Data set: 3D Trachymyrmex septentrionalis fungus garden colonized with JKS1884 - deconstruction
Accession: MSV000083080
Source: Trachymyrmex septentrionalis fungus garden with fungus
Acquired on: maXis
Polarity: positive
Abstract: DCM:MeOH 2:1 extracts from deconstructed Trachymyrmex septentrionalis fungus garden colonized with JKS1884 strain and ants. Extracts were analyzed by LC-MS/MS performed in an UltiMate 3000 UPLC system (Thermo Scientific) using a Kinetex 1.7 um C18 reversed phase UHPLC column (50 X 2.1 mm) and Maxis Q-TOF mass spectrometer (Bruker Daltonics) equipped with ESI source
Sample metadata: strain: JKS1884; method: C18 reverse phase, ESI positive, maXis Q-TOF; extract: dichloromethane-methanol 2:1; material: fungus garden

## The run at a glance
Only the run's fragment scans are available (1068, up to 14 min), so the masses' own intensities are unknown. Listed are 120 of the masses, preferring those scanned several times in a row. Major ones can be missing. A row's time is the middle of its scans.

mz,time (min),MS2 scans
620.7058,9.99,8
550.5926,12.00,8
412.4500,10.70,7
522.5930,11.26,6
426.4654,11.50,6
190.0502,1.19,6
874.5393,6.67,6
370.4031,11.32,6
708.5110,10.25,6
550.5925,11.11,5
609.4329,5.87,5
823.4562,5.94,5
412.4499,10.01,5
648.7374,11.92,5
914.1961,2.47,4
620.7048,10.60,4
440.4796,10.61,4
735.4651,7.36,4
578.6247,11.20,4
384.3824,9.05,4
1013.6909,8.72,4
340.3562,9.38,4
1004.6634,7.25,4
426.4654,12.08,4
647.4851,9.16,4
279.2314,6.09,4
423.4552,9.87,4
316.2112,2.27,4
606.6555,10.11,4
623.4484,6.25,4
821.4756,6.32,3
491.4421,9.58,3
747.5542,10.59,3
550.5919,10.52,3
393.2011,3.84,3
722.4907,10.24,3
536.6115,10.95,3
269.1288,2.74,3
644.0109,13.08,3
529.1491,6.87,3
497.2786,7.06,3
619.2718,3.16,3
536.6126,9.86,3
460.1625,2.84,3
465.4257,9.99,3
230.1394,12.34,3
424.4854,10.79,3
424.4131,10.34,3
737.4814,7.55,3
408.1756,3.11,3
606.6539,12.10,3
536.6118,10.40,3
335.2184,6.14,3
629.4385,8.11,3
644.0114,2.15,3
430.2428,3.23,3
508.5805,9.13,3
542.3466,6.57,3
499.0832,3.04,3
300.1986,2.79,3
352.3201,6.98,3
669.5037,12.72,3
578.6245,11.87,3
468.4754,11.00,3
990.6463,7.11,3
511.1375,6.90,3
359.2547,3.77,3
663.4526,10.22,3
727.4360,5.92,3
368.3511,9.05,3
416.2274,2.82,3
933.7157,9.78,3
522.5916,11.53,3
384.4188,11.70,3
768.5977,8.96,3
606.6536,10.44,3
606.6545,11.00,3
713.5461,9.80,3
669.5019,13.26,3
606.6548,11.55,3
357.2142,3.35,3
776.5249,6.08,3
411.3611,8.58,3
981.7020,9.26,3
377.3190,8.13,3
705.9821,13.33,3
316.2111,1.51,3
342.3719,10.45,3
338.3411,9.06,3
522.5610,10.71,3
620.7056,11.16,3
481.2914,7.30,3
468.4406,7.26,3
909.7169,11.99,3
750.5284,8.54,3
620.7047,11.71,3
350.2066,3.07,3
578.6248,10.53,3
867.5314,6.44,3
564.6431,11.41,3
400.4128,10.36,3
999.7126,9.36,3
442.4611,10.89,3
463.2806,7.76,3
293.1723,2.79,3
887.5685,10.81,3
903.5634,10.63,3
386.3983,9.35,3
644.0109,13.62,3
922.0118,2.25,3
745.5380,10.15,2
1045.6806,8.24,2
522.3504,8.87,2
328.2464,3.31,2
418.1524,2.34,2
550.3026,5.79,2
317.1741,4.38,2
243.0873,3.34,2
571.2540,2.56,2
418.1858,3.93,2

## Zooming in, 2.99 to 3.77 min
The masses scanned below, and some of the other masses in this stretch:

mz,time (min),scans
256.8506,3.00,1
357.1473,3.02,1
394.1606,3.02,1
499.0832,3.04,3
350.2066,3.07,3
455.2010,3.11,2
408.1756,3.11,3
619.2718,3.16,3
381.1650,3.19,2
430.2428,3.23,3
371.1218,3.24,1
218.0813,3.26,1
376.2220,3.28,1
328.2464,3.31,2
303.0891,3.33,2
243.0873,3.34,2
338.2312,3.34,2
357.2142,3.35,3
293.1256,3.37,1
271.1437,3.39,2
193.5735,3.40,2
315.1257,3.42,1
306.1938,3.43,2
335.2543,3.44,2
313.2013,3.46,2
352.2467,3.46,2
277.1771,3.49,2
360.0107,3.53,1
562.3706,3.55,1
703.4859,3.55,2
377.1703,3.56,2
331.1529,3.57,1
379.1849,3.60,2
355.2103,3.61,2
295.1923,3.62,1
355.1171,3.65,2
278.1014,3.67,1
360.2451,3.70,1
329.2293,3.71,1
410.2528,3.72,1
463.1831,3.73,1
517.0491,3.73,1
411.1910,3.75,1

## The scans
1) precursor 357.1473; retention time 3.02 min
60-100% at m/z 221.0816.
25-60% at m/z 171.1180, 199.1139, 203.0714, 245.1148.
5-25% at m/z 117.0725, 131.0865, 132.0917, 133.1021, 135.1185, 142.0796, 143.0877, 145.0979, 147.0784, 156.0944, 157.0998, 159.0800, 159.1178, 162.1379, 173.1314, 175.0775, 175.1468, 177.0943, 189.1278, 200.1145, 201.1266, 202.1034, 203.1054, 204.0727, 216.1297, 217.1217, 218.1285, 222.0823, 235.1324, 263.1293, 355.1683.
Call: Low-mass fragments fit 171.1180 C13H15+, 159.1178 C12H15+, 133.1021 C10H13+, 131.0865 C10H11+.

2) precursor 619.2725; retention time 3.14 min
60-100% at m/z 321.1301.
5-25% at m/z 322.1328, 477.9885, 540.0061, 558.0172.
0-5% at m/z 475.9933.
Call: Ion formula C30H44NaO12+; adduct and structure open. Estimated probability 0.91.
Peaks:
  321.1301 C15H22NaO6+

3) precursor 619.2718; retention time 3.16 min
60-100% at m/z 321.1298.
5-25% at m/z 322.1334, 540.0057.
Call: Ion formula C30H44NaO12+; adduct and structure open. Estimated probability 0.91.
Peaks:
  321.1298 C15H22NaO6+

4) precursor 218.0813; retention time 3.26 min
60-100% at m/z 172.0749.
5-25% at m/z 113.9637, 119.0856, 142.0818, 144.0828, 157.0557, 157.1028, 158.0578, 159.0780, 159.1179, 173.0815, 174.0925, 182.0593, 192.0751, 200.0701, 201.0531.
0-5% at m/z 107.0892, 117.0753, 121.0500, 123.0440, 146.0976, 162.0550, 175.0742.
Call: Tentative composition C12H12NO3+.

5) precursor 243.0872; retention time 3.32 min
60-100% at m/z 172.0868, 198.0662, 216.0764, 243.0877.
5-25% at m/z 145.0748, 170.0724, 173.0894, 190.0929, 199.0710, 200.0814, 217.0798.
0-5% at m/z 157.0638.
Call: Neutral formula C12H10N4O2 ([M+H]+); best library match lumichrome, SMILES Cc1cc2nc3nc(O)nc(O)c3nc2cc1C.
Peaks:
  170.0724 C10H8N3+ (C2H3NO2 lost)
  172.0868 C10H10N3+ (C2HNO2 lost)
  198.0662 C11H8N3O+ (CH3NO lost)
  200.0814 C11H10N3O+ (HNCO lost)
  216.0764 C11H10N3O2+ (HCN lost)
  243.0877 C12H11N4O2+ precursor

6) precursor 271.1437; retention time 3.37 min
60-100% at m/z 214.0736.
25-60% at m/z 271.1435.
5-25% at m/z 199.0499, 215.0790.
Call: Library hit: Quinolactacin A; C16H18N2O2; [M+H]+; CCC(C)C1NC(=O)c2c1n(C)c1ccccc1c2=O. (Organoheterocyclic compounds / Quinolines and derivatives).
Peaks:
  199.0499 C11H7N2O2+ (C5H12 lost)
  214.0736 C12H10N2O2+•
  271.1435 C16H19N2O2+ precursor

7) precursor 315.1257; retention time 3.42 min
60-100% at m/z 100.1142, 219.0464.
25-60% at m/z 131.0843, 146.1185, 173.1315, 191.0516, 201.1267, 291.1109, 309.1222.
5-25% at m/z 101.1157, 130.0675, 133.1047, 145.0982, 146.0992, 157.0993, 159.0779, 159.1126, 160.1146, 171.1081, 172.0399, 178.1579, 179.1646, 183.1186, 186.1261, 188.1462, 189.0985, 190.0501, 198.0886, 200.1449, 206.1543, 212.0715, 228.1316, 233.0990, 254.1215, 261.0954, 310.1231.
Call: Ion formula C15H23O5S+; adduct and structure open. This scan alone may not settle the call. Much of the strong signal is not assigned to this ion.

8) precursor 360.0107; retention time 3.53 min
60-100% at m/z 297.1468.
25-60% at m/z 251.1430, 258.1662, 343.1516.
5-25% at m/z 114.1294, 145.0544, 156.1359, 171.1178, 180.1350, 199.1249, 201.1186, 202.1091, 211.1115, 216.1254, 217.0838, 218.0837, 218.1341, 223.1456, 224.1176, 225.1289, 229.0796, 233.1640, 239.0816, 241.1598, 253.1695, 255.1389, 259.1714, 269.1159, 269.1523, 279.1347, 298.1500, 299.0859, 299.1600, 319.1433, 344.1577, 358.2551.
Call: Unknown.

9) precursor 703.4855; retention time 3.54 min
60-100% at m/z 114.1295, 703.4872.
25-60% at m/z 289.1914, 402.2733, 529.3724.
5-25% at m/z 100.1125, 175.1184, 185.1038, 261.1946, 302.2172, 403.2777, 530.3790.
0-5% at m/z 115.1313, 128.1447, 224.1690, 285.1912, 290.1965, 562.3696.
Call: Tentative composition C36H63N8O6+. Estimated probability 0.67.
Ranked candidates for C36H62N8O6 [M+H]+:
  CCC(C)C(C(=O)NC(CCCN=C(N)N)C(=O)O)N(C)C(=O)C(CC(C)C)NC(=O)C(Cc1ccccc1)NC(=O)C(CC(C)C)N(C)C: 17%
  not listed: 83%
Peaks:
  100.1125 C6H14N+
  175.1184 C6H15N4O2+
  185.1038 C7H13N4O2+
  289.1914 C17H25N2O2+
  529.3724 C25H49N6O6+
  530.3790 C25H50N6O6+•
  562.3696 C28H48N7O5+
  703.4872 C36H63N8O6+ precursor

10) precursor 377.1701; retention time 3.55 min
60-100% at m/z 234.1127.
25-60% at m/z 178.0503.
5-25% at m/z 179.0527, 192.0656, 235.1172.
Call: C19H25N2O6+; most likely C19H24N2O6 as [M+H]+. No structure assigned. Estimated probability 0.84. Likely class: Carboxylic acids and derivatives.
Ranked candidates for C19H24N2O6 [M+H]+:
  CC(C)CC(C(=O)N1CCCC1C(=O)O)N1Cc2c(O)cc(O)cc2C1=O (in silico): 18%
  not listed: 82%
Peaks:
  178.0503 C9H8NO3+
  192.0656 C10H10NO3+
  234.1127 C13H16NO3+

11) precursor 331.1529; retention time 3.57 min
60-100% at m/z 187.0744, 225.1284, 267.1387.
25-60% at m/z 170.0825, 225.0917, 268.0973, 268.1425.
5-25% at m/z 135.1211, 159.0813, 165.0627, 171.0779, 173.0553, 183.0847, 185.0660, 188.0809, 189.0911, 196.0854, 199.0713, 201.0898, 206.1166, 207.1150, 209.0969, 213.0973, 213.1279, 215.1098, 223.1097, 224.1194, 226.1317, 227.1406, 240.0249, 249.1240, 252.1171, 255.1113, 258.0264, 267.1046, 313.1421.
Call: Neutral losses: CH2O2 + H2O to 267.1387.

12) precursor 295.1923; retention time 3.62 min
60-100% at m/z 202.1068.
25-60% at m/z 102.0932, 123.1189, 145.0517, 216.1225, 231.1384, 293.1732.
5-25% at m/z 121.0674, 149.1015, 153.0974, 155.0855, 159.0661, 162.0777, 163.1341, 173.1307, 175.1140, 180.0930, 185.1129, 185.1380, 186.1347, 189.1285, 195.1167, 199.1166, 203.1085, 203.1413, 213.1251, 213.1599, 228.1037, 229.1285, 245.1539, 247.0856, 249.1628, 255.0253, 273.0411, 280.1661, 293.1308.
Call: Low-mass fragments fit 163.1341 C8H19O3+.

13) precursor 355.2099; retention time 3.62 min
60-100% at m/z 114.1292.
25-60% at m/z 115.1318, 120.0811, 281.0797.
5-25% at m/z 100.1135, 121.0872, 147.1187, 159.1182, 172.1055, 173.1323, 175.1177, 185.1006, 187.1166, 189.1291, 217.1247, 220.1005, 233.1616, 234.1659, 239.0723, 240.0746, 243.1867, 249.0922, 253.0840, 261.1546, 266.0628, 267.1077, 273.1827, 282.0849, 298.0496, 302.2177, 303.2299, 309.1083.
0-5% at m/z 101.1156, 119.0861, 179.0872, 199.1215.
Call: Low-mass fragments fit 173.1323 C13H17+, 120.0811 C8H10N+. Possible markers: 120.0811 (phenylalanine immonium).

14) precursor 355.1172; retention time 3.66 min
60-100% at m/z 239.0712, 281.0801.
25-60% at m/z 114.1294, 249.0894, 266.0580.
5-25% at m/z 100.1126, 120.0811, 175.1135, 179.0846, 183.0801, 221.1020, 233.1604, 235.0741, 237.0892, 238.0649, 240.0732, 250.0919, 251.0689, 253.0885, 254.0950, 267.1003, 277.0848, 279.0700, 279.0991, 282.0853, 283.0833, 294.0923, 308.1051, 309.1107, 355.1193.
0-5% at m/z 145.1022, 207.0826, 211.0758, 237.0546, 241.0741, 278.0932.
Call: C20H19O6+; most likely C20H18O6 as [M+H]+. No structure assigned. Estimated probability 0.95.
Ranked candidates for C20H18O6 [M+H]+:
  Viridiol, COC1C(O)c2coc3c2C(C)(c2ccc4c(c2C3=O)CCC4=O)C1O: 38%
  B-norviridiol lactone, COC1C(O)c2coc(=O)c3c2C(C)(c2ccc4c(c2-3)CCC4=O)C1O: 6%
  not listed: 56%
Peaks:
  145.1022 C11H13+
  183.0801 C13H11O+
  211.0758 C14H11O2+
  237.0546 C15H9O3+
  239.0712 C15H11O3+
  266.0580 C16H10O4+•
  277.0848 C18H13O3+ (C2H6O3 lost)
  281.0801 C17H13O4+ (C3H6O2 lost)
  308.1051 C19H16O4+•
  355.1193 C20H19O6+ precursor

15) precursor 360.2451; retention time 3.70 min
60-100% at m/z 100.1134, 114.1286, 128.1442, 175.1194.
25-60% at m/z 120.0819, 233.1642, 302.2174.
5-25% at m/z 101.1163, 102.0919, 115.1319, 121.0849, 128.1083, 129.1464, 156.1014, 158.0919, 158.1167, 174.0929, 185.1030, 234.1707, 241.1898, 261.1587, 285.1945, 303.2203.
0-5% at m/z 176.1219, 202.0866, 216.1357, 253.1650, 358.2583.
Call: Low-mass fragments fit 158.0919 C6H12N3O2+, 128.1442 C8H18N+, 120.0819 C8H10N+, 114.1286 C7H16N+, 102.0919 C5H12NO+. Possible markers: 120.0819 (phenylalanine immonium).

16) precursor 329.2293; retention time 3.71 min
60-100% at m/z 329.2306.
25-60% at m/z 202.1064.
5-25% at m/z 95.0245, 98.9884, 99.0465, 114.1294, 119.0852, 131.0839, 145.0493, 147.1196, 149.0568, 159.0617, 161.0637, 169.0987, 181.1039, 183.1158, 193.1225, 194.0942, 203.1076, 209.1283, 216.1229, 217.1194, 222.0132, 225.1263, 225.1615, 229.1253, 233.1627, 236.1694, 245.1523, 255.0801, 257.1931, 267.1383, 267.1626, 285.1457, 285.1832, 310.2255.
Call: Low-mass fragments fit 119.0852 C9H11+, 95.0245 C4H3N2O+.

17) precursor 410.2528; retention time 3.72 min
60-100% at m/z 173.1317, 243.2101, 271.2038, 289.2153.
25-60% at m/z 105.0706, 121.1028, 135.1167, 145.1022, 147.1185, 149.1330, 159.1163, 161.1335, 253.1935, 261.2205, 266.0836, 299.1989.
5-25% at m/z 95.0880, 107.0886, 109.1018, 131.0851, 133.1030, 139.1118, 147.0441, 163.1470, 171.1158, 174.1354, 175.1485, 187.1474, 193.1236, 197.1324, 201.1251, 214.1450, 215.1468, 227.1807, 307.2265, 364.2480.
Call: Tentative composition C22H36NO6+. Estimated probability 0.77.
Peaks:
  105.0706 C8H9+
  109.1018 C8H13+
  131.0851 C10H11+
  135.1167 C10H15+
  139.1118 C9H15O+
  145.1022 C11H13+
  147.0441 C9H7O2+
  149.1330 C11H17+
  159.1163 C12H15+
  161.1335 C12H17+
  175.1485 C13H19+
  193.1236 C12H17O2+
  197.1324 C15H17+
  214.1450 C11H20NO3+
  227.1807 C17H23+
  243.2101 C18H27+
  261.2205 C18H29O+
  289.2153 C19H29O2+
  307.2265 C19H31O3+
  364.2480 C21H34NO4+ (CH2O2 lost)

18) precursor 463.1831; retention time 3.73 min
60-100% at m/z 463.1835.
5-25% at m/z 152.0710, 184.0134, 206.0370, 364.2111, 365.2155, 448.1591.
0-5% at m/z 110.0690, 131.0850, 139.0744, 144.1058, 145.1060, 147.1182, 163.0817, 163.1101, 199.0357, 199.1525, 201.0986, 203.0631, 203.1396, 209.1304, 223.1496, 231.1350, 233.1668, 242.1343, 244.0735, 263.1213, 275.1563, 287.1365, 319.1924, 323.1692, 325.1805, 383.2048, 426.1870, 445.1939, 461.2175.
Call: [M+Na]+ of C24H28N2O6, probably Diferuloyl putrescine, COc1cc(C=CC(=O)NCCCCNC(=O)C=Cc2ccc(O)c(OC)c2)ccc1O. Estimated probability 0.89. Likely class: Cinnamic acids and derivatives. Another ion of the same compound would help confirm this.
Peaks:
  131.0850 C10H11+
  152.0710 C8H10NO2+
  163.1101 C9H16NaO+
  184.0134 C9H5NaO3+•
  199.0357 C7H7N2O5+
  203.0631 C5H12N2NaO5+
  203.1396 C9H19N2O3+
  223.1496 C17H19+
  244.0735 C15H11NNaO+
  263.1213 C8H20N2NaO6+
  275.1563 C19H19N2+
  287.1365 C14H20N2NaO3+
  325.1805 C21H25O3+
  448.1591 C23H25N2NaO6+•
  463.1835 C24H28N2NaO6+ precursor

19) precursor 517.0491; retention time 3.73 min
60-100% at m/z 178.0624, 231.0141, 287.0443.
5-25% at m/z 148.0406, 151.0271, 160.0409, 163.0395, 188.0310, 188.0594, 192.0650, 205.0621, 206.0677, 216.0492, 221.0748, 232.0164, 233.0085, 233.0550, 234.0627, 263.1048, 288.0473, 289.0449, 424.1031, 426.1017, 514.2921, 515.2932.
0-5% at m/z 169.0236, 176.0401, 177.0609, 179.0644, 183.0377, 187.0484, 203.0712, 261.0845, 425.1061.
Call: C20H22ClN2O8S2+; most likely C20H21ClN2O8S2 as [M+H]+. No structure assigned. Estimated probability 0.80. Likely class: Phenols.
Ranked candidates for C20H21ClN2O8S2 [M+H]+:
  COc1ccc(C2SSC34CC5(O)C(Cl)C=CC(O)C5ON3C(=O)C2NC4=O)c(O)c1OC: 41%
  COc1cc(C2SSC34CC5(O)C(Cl)C=CC(O)C5ON3C(=O)C2NC4=O)cc(O)c1OC: 7%
  COc1cc(OC)c(O)c(C2SSC34CC5(O)C(Cl)C=CC(O)C5ON3C(=O)C2NC4=O)c1: 6%
  not listed: 46%
Peaks:
  151.0271 C4H8ClN2O2+
  163.0395 C9H7O3+
  178.0624 C7H13ClNO2+
  187.0484 C4H12ClN2O4+
  192.0650 C10H10NO3+
  203.0712 C12H11O3+
  216.0492 C12H10NOS+
  221.0748 C11H13N2OS+
  234.0627 C9H16NO2S2+
  424.1031 C19H21ClN2O7+•

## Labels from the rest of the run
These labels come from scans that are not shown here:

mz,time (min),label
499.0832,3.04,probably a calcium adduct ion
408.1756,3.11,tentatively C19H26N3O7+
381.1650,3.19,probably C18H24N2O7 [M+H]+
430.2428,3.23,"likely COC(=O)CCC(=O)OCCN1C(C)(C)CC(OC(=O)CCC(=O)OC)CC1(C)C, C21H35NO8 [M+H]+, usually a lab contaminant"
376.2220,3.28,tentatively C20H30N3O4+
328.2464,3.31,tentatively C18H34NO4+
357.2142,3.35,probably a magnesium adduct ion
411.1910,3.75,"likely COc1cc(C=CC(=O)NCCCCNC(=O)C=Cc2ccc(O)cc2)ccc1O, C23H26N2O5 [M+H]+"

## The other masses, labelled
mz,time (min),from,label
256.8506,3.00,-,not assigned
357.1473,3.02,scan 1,not assigned
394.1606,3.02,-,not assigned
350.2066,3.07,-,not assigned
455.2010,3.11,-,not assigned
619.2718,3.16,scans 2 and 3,C30H44NaO12+
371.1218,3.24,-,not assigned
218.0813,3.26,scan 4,tentatively C12H12NO3+
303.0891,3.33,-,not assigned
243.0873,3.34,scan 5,"putatively lumichrome, C12H10N4O2 [M+H]+"
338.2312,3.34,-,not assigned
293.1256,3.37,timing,probably [M+Na]+ of the molecule that gives 271.1437 (putatively Quinolactacin A)
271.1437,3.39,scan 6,"putatively Quinolactacin A, C16H18N2O2 [M+H]+"
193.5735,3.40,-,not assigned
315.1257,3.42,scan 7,probably C15H23O5S+ (the spectrum may be mixed)
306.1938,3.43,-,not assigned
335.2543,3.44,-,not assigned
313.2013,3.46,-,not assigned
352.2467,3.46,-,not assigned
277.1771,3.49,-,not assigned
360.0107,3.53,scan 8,not assigned
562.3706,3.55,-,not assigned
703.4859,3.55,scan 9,tentatively C36H63N8O6+
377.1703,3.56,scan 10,probably C19H24N2O6 [M+H]+
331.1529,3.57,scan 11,not assigned
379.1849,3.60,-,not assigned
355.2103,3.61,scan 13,not assigned
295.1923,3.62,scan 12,not assigned
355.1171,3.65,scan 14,probably C20H18O6 [M+H]+
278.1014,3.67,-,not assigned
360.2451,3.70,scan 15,not assigned
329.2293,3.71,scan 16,not assigned
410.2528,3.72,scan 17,tentatively C22H36NO6+
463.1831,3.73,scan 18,"likely Diferuloyl putrescine, C24H28N2O6 [M+Na]+"
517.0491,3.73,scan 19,probably C20H21ClN2O8S2 [M+H]+

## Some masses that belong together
- At 3.39 min, 2 masses probably come from one molecule, putatively Quinolactacin A (C16H18N2O2): 271.1437 [M+H]+ and 293.1256 [M+Na]+.